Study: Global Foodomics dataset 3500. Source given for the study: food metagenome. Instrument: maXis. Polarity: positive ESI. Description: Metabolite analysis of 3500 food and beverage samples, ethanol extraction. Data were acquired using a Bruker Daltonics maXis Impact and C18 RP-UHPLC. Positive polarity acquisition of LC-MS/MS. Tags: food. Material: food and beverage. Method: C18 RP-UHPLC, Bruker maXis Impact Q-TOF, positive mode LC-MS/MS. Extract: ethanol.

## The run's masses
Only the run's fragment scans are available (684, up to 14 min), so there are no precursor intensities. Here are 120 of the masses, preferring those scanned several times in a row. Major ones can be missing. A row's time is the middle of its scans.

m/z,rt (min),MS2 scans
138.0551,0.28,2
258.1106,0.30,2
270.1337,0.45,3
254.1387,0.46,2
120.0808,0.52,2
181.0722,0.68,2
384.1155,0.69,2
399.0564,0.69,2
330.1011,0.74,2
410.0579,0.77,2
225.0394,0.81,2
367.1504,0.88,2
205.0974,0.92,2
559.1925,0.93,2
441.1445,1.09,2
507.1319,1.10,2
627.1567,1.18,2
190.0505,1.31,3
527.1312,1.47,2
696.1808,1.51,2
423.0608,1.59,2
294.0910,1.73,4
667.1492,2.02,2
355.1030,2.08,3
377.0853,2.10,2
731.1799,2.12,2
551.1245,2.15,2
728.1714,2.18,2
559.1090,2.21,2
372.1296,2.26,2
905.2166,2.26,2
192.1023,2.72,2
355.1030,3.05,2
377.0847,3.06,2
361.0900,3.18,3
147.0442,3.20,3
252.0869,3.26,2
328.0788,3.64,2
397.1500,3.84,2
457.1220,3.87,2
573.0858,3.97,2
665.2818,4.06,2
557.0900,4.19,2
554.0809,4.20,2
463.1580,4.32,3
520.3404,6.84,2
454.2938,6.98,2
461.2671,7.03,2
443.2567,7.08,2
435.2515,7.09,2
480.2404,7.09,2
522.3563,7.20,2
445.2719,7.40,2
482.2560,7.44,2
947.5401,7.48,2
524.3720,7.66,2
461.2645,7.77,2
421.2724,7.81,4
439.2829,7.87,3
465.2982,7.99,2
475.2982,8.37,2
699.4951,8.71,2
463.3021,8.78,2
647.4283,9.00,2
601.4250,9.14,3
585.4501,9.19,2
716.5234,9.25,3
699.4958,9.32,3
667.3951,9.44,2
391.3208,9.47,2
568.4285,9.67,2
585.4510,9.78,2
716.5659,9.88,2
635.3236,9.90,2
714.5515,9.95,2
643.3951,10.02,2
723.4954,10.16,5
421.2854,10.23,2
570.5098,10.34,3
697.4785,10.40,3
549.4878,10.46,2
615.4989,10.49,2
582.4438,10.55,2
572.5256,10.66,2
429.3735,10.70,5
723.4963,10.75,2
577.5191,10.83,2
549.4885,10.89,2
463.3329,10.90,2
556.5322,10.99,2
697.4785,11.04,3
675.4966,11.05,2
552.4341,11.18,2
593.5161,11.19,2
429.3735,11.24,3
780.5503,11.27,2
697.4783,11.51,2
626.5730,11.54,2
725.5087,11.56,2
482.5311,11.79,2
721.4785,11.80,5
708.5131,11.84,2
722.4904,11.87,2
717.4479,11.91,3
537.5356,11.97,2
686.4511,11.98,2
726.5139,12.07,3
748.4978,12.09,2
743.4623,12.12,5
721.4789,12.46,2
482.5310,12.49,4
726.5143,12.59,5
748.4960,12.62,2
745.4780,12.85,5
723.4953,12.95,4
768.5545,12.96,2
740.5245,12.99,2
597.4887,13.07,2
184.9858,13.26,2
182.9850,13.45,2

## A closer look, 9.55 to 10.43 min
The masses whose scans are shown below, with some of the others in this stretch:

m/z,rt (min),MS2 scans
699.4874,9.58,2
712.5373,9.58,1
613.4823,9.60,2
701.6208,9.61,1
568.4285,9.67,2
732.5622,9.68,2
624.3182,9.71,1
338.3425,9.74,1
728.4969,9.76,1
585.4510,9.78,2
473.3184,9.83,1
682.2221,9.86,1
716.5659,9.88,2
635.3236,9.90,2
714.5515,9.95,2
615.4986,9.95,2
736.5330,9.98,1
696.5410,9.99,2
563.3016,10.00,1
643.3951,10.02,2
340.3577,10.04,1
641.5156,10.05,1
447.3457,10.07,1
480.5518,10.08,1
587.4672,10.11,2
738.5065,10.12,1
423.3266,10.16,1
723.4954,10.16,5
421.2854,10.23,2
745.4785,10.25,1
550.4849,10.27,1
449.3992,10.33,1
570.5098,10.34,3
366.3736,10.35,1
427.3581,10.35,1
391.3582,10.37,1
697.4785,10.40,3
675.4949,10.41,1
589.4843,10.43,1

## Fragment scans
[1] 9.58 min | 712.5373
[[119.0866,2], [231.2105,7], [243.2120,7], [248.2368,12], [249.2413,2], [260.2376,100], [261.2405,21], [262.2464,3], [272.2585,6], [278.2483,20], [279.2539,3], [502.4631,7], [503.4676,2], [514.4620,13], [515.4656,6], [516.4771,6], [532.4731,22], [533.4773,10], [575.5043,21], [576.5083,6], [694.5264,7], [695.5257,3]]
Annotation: Tentatively the lipid HexCer 34:3;O3 (C40H73NO9, [M+H]+).
Peak assignments: 231.2105 C17H27+; 243.2120 C18H27+; 248.2368 C17H30N+; 260.2376 C18H30N+; 272.2585 C16H34NO2+; 278.2483 C18H32NO+; 502.4631 C33H60NO2+; 514.4620 C34H60NO2+ (C6H14O7 lost); 516.4771 C34H62NO2+ (C6H12O7 lost); 532.4731 C34H62NO3+ (C6H12O6 lost); 575.5043 C37H67O4+ (C3H7NO5 lost); 694.5264 C40H72NO8+ (H2O lost)

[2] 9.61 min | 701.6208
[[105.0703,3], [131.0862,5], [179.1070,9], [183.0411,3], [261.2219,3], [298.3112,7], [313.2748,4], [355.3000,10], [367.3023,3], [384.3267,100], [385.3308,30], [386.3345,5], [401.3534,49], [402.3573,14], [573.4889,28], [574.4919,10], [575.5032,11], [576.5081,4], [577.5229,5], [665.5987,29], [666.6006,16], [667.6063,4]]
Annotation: Tentative composition C44H81N2O4+. Likely class: Fatty Acyls.
Structure candidates for C44H80N2O4 [M+H]+, most likely first: CCCCCCC(O)CCCCCCCCCCC(=O)NCc1cccc(CNC(=O)CCCCCCCCCCC(O)CCCCCC)c1 0.28; CCCCCCC(O)CCCCCCCCCCC(=O)NCc1ccc(CNC(=O)CCCCCCCCCCC(O)CCCCCC)cc1 0.17; CCCCCCCC(O)CCCCCCCCCC(=O)NCc1cccc(CNC(=O)CCCCCCCCCC(O)CCCCCCC)c1 0.03; something else 0.52
Peak assignments: 131.0862 C10H11+; 179.1070 C11H15O2+; 298.3112 C19H40NO+; 355.3000 C25H39O+; 384.3267 C26H42NO+; 401.3534 C26H45N2O+; 573.4889 C37H65O4+ (C7H16N2 lost); 575.5032 C37H67O4+ (C7H14N2 lost); 665.5987 C44H77N2O2+ (2 H2O lost)

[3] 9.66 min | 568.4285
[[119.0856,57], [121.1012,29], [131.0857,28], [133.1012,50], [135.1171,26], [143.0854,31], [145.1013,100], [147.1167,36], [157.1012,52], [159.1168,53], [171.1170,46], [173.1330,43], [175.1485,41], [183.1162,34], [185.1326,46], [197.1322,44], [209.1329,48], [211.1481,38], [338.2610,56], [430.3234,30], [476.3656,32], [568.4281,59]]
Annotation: By mass alone: 173.1330 C13H17+, 171.1170 C13H15+, 159.1168 C12H15+, 157.1012 C12H13+, 147.1167 C11H15+, 145.1013 C11H13+, 143.0854 C11H11+, 135.1171 C10H15+, 133.1012 C10H13+, 131.0857 C10H11+, 121.1012 C9H13+, 119.0856 C9H11+. Ranked ion formulas (unconfirmed): C36H59NO2P+ 0.15. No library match.

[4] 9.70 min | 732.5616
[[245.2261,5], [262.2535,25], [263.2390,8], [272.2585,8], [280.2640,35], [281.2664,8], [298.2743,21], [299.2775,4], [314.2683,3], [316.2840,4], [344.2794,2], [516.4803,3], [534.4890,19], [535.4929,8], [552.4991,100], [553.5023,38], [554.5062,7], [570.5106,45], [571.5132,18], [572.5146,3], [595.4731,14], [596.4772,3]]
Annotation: Ion C40H78NO10+, likely [M+H]+ of C40H77NO10; structure open. Likely class: Sphingolipids.
Peak assignments: 245.2261 C18H29+; 262.2535 C18H32N+; 272.2585 C16H34NO2+; 280.2640 C18H34NO+; 298.2743 C18H36NO2+; 316.2840 C18H38NO3+; 534.4890 C34H64NO3+ (C6H14O7 lost); 552.4991 C34H66NO4+ (C6H12O6 lost); 570.5106 C34H68NO5+ (C6H10O5 lost)

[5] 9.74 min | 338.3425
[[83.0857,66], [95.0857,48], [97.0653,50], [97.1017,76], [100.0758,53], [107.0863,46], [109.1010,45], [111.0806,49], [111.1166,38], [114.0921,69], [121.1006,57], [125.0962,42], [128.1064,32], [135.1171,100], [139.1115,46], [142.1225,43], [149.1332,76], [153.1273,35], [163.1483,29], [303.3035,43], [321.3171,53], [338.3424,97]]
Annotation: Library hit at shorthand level: FA 22:1 amide | C22H43NO | [M+H]+. (fatty acid amide).
Peak assignments: 83.0857 C6H11+; 95.0857 C7H11+; 97.0653 C6H9O+; 97.1017 C7H13+; 100.0758 C5H10NO+; 107.0863 C8H11+; 109.1010 C8H13+; 111.0806 C7H11O+; 111.1166 C8H15+; 114.0921 C6H12NO+; 121.1006 C9H13+; 125.0962 C8H13O+; 128.1064 C7H14NO+; 135.1171 C10H15+; 139.1115 C9H15O+ (C13H29N lost); 142.1225 C8H16NO+ (C14H28 lost); 149.1332 C11H17+; 153.1273 C10H17O+ (C12H27N lost); 163.1483 C12H19+; 338.3424 C22H44NO+ (precursor)

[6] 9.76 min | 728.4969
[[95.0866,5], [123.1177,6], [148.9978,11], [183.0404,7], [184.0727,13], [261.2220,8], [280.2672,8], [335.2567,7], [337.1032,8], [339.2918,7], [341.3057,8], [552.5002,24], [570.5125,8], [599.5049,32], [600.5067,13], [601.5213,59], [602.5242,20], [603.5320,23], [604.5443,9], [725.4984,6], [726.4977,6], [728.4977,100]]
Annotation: Formula: undetermined. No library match.

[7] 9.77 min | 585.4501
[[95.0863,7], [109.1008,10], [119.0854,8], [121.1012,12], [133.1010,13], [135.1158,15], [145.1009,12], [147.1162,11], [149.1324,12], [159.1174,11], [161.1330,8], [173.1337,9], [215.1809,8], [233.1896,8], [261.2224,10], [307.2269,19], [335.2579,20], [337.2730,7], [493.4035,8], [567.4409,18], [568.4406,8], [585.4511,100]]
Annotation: Tentative composition C37H61O5+.
Peak assignments: 95.0863 C7H11+; 109.1008 C8H13+; 119.0854 C9H11+; 121.1012 C9H13+; 133.1010 C10H13+; 145.1009 C11H13+; 147.1162 C11H15+; 149.1324 C11H17+; 159.1174 C12H15+; 161.1330 C12H17+; 173.1337 C13H17+; 233.1896 C16H25O+; 261.2224 C18H29O+; 307.2269 C19H31O3+; 335.2579 C21H35O3+; 337.2730 C21H37O3+; 493.4035 C34H53O2+ (C3H8O3 lost); 567.4409 C37H59O4+ (H2O lost); 585.4511 C37H61O5+ (precursor)

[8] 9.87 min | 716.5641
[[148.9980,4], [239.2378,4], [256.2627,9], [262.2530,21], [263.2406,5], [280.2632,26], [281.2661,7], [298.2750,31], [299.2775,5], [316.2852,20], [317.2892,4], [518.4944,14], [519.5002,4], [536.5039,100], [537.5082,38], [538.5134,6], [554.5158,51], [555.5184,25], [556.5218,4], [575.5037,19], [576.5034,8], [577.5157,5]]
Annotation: Ion C40H78NO9+, likely [M+H]+ of C40H77NO9; structure open. Likely class: Fatty Acyls.
Peak assignments: 239.2378 C16H31O+; 262.2530 C18H32N+; 280.2632 C18H34NO+; 298.2750 C18H36NO2+; 316.2852 C18H38NO3+; 518.4944 C34H64NO2+ (C6H14O7 lost); 536.5039 C34H66NO3+ (C6H12O6 lost); 554.5158 C34H68NO4+ (C6H10O5 lost); 575.5037 C37H67O4+

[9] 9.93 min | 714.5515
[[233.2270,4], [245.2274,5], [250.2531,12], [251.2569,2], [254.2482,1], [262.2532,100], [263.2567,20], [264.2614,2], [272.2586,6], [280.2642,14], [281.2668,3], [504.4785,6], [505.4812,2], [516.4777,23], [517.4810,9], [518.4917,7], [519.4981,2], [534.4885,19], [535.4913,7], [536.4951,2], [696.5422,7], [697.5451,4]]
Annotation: Tentatively the lipid HexCer 34:2;O3 (C40H75NO9, [M+H]+).
Peak assignments: 233.2270 C17H29+; 245.2274 C18H29+; 250.2531 C17H32N+; 262.2532 C18H32N+; 272.2586 C16H34NO2+; 280.2642 C18H34NO+; 504.4785 C33H62NO2+; 516.4777 C34H62NO2+ (C6H14O7 lost); 534.4885 C34H64NO3+ (C6H12O6 lost); 696.5422 C40H74NO8+ (H2O lost)

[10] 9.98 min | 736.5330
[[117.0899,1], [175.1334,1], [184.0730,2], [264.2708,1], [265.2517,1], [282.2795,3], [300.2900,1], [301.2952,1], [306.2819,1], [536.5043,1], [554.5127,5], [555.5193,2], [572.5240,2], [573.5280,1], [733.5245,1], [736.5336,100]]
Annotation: Elutes with scan 9, and together they fit one molecule, C40H75NO9, as [M+H]+ there and [M+Na]+ here. That would make the ion C40H75NNaO9+.

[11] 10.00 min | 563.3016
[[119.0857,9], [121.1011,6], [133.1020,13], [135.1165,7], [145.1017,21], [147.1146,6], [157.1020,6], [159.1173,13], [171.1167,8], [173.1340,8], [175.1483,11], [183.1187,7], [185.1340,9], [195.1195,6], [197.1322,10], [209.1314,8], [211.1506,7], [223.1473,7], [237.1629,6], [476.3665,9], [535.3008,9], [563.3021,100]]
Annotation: By mass alone: 171.1167 C13H15+, 159.1173 C12H15+, 157.1020 C12H13+, 145.1017 C11H13+, 135.1165 C10H15+, 121.1011 C9H13+, 119.0857 C9H11+. Formula: undetermined. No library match.

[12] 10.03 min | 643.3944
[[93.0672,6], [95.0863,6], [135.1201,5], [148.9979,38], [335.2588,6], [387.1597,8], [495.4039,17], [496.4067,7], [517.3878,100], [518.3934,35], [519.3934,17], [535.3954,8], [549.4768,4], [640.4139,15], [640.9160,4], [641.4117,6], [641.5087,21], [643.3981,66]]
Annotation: Tentative composition C32H61NaO9P+.
Peak assignments: 95.0863 C7H11+; 148.9979 C2H7NaO4P+; 335.2588 C21H35O3+; 517.3878 C30H54NaO5+ (C2H7O4P lost); 535.3954 C30H56NaO6+ (C2H5O3P lost); 643.3981 C32H61NaO9P+ (precursor)

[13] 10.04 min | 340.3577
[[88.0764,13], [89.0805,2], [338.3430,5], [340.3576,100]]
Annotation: The ion is C22H46NO+.
Structure candidates for C22H45NO [M+H]+, most likely first: Docosanamide, CCCCCCCCCCCCCCCCCCCCCC(N)=O 0.11; something else 0.89
Peak assignments: 88.0764 C4H10NO+; 340.3576 C22H46NO+ (precursor)

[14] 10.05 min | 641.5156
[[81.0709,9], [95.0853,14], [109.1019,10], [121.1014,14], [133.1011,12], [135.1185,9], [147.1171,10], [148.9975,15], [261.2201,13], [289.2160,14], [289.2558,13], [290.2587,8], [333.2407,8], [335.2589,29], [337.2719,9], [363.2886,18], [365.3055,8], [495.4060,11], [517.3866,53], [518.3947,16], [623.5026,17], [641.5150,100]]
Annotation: The ion is C41H69O5+. Likely class: Glycerolipids.
Peak assignments: 81.0709 C6H9+; 95.0853 C7H11+; 109.1019 C8H13+; 121.1014 C9H13+; 133.1011 C10H13+; 147.1171 C11H15+; 289.2160 C19H29O2+; 335.2589 C21H35O3+; 363.2886 C23H39O3+; 365.3055 C23H41O3+; 495.4060 C30H55O5+ (C11H14 lost); 623.5026 C41H67O4+ (H2O lost); 641.5150 C41H69O5+ (precursor)

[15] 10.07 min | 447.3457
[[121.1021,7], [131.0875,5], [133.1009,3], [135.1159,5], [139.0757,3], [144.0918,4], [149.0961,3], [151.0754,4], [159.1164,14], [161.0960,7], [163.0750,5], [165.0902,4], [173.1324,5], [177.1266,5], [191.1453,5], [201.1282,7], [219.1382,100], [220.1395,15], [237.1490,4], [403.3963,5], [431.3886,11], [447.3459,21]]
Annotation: Tentative composition C28H47O4+.
Peak assignments: 121.1021 C9H13+; 159.1164 C12H15+; 161.0960 C11H13O+; 163.0750 C10H11O2+; 173.1324 C13H17+; 201.1282 C14H17O+; 219.1382 C14H19O2+; 237.1490 C14H21O3+; 447.3459 C28H47O4+ (precursor)

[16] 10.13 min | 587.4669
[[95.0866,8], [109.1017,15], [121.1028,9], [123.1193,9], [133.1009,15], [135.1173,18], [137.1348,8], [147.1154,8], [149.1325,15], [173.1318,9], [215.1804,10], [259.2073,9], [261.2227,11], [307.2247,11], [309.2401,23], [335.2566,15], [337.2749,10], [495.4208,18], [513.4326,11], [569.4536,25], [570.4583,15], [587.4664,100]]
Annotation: The ion is C37H63O5+. Likely class: Glycerolipids.
Peak assignments: 95.0866 C7H11+; 109.1017 C8H13+; 133.1009 C10H13+; 135.1173 C10H15+; 149.1325 C11H17+; 173.1318 C13H17+; 215.1804 C16H23+; 261.2227 C18H29O+; 337.2749 C21H37O3+; 495.4208 C34H55O2+ (C3H8O3 lost); 513.4326 C34H57O3+ (C3H6O2 lost); 587.4664 C37H63O5+ (precursor)

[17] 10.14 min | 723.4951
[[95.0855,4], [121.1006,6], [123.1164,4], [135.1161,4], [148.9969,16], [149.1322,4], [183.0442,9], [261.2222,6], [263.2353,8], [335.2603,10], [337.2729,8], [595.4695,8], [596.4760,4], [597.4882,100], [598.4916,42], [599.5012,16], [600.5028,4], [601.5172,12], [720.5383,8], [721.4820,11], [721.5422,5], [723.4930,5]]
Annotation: Tentative composition C39H73NaO8P+. This ion alone may not settle the call.
Peak assignments: 121.1006 C9H13+; 148.9969 C2H7NaO4P+; 183.0442 C12H7O2+; 261.2222 C18H29O+; 263.2353 C16H32NaO+; 599.5012 C37H68NaO4+ (C2H5O4P lost); 601.5172 C37H70NaO4+ (C2H3O4P lost); 723.4930 C39H73NaO8P+ (precursor)

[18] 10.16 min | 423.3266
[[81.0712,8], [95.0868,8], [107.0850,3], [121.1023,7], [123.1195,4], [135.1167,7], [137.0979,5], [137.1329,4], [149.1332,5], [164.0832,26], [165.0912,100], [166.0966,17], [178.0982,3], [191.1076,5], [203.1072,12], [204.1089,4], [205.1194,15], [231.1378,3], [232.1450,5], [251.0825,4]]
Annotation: Tentative composition C29H43O2+. Likely class: Prenol lipids.
Structure candidates, most likely first: Vatiquinone, CC(C)=CCCC(C)=CCCC(C)=CCCC(C)(O)CCC1=C(C)C(=O)C(C)=C(C)C1=O as [M+H-H2O]+ 0.07; CC(C=CC1C(C)CCCC1(C)C)=CC=CC1(C)CCc2c(C)c(O)c(C)c(C)c2O1 as [M+H]+ 0.06; CC(C)=CCCC(C)=CCCC(C)=CC=CC1(C)CCc2c(C)c(O)c(C)c(C)c2O1 as [M+H]+ (in silico) 0.04; something else 0.83
Peak assignments: 121.1023 C9H13+; 135.1167 C10H15+; 137.1329 C10H17+; 149.1332 C11H17+; 164.0832 C10H12O2+•; 165.0912 C10H13O2+; 191.1076 C12H15O2+; 203.1072 C13H15O2+

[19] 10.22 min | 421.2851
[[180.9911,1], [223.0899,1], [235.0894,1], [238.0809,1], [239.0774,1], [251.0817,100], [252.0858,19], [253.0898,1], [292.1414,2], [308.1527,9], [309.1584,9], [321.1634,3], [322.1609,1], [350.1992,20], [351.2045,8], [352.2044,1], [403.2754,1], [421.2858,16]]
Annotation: Ion C27H37N2O2+, likely [M+H]+ of C27H36N2O2; structure open. Likely class: Anthracenes. A better scan would help confirm this.
Structure candidates for C27H36N2O2 [M+H]+, most likely first: CCCCCCCCNc1ccc(NCCCCC)c2c1C(=O)c1ccccc1C2=O (in silico) 0.11; 1-(2-ethylhexylamino)-4-(pentylamino)anthracene-9,10-dione, CCCCCNc1ccc(NCC(CC)CCCC)c2c1C(=O)c1ccccc1C2=O 0.08; something else 0.81
Peak assignments: 251.0817 C15H11N2O2+ (C12H26 lost); 350.1992 C22H26N2O2+•; 421.2858 C27H37N2O2+ (precursor)

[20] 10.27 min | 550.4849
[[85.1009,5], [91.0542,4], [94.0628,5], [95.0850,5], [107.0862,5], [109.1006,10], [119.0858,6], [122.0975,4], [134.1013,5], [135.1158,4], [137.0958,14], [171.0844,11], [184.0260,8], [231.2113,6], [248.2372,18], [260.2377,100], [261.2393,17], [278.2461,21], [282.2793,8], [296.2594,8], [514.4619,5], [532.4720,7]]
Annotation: Tentative composition C34H64NO4+.
Peak assignments: 85.1009 C6H13+; 95.0850 C7H11+; 107.0862 C8H11+; 109.1006 C8H13+; 119.0858 C9H11+; 122.0975 C8H12N+; 137.0958 C9H13O+; 231.2113 C17H27+; 248.2372 C17H30N+; 260.2377 C18H30N+; 282.2793 C18H36NO+; 296.2594 C18H34NO2+; 514.4619 C34H60NO2+ (2 H2O lost); 532.4720 C34H62NO3+ (H2O lost)

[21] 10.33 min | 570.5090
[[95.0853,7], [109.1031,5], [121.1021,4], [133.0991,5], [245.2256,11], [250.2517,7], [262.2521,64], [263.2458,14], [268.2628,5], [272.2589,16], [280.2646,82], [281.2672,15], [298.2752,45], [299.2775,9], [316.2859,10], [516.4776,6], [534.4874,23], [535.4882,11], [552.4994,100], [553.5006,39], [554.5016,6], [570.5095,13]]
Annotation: Ion C34H68NO5+, likely [M+H]+ of C34H67NO5; structure open.
Peak assignments: 95.0853 C7H11+; 121.1021 C9H13+; 268.2628 C17H34NO+; 272.2589 C16H34NO2+; 280.2646 C18H34NO+; 298.2752 C18H36NO2+; 316.2859 C18H38NO3+; 516.4776 C34H62NO2+ (3 H2O lost); 534.4874 C34H64NO3+ (2 H2O lost); 552.4994 C34H66NO4+ (H2O lost); 570.5095 C34H68NO5+ (precursor)

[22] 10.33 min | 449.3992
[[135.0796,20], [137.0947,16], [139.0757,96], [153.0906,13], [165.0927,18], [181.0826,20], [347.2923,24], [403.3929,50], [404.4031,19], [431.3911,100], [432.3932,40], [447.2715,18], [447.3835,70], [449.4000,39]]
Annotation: Losses from the precursor: CH2O2 to 403.3929. By mass alone: 139.0757 C8H11O2+. Formula: undetermined. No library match.

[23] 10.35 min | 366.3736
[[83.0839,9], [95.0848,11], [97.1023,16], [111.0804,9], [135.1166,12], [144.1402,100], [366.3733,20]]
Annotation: Tentative composition C24H48NO+. A better scan would help confirm this. Much of the strong signal is not assigned to this ion.

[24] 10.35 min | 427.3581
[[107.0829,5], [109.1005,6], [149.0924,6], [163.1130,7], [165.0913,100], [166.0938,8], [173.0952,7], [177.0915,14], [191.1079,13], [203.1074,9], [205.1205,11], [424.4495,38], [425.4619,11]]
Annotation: Ion C29H47O2+, likely [M+H]+ of C29H46O2; structure open. Likely class: Prenol lipids. A better scan would help confirm this.
Peak assignments: 109.1005 C8H13+; 165.0913 C10H13O2+; 177.0915 C11H13O2+; 191.1079 C12H15O2+; 203.1074 C13H15O2+

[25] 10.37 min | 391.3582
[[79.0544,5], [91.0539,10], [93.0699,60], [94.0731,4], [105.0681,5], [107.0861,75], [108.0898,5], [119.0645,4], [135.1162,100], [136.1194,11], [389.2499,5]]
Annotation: Tentative composition C26H47O2+.
Peak assignments: 79.0544 C6H7+; 91.0539 C7H7+; 93.0699 C7H9+; 107.0861 C8H11+; 135.1162 C10H15+

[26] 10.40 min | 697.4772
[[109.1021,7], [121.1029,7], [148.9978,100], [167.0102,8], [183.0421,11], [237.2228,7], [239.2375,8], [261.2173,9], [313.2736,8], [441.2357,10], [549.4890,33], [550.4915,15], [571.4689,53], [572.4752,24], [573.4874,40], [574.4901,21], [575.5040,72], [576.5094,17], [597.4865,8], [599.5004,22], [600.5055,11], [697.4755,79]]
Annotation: Ion C37H71NaO8P+, likely [M+Na]+ of C37H71O8P; structure open. Likely class: Glycerophospholipids.
Peak assignments: 109.1021 C8H13+; 148.9978 C2H7NaO4P+; 239.2375 C16H31O+; 313.2736 C19H37O3+; 549.4890 C35H65O4+ (C2H6NaO4P lost); 571.4689 C35H64NaO4+ (C2H7O4P lost); 573.4874 C35H66NaO4+ (C2H5O4P lost); 575.5040 C35H68NaO4+ (C2H3O4P lost); 599.5004 C37H68NaO4+ (H3PO4 lost); 697.4755 C37H71NaO8P+ (precursor)

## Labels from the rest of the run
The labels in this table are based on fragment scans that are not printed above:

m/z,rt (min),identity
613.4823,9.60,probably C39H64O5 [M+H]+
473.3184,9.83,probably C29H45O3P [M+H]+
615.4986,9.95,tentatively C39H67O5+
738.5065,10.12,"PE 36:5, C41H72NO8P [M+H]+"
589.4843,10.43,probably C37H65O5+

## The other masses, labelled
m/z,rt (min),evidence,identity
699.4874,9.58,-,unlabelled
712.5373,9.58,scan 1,"tentatively HexCer 34:3;O3, C40H73NO9 [M+H]+"
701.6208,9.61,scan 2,tentatively C44H81N2O4+
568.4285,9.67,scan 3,unlabelled
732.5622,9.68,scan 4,probably C40H77NO10 [M+H]+
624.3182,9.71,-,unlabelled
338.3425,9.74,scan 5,"putatively FA 22:1 amide, C22H43NO [M+H]+, usually a lab contaminant"
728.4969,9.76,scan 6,unlabelled
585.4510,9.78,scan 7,tentatively C37H61O5+
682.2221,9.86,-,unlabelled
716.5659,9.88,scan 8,probably C40H77NO9 [M+H]+
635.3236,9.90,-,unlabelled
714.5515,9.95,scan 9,"tentatively HexCer 34:2;O3, C40H75NO9 [M+H]+"
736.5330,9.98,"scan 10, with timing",probably [M+Na]+ of the molecule that gives 714.5515 (tentatively HexCer 34:2;O3)
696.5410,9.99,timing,probably [M+H-H2O]+ of the molecule that gives 714.5515 (tentatively HexCer 34:2;O3)
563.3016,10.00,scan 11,unlabelled
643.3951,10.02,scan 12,tentatively C32H61NaO9P+
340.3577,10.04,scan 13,C22H46NO+
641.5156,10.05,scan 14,C41H69O5+
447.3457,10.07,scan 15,tentatively C28H47O4+
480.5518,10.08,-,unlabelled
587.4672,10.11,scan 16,C37H63O5+
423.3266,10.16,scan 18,tentatively C29H43O2+
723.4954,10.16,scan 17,tentatively C39H73NaO8P+
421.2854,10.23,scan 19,probably C27H36N2O2 [M+H]+
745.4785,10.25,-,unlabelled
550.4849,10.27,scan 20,tentatively C34H64NO4+
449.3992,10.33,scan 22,unlabelled
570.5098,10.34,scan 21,probably C34H67NO5 [M+H]+
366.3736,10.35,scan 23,tentatively C24H48NO+ (the spectrum may be mixed)
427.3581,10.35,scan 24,probably C29H46O2 [M+H]+
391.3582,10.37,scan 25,tentatively C26H47O2+
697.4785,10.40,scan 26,probably C37H71O8P [M+Na]+
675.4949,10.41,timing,probably [M+H]+ of the molecule that gives 697.4785 (C37H71O8P)

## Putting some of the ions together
- At 9.95 min, 3 masses probably come from one molecule, tentatively HexCer 34:2;O3 (C40H75NO9): 714.5515 [M+H]+, 736.5330 [M+Na]+ and 696.5410 [M+H-H2O]+.
- At 10.40 min, 2 masses probably come from one molecule, C37H71O8P: 697.4785 [M+Na]+ and 675.4949 [M+H]+.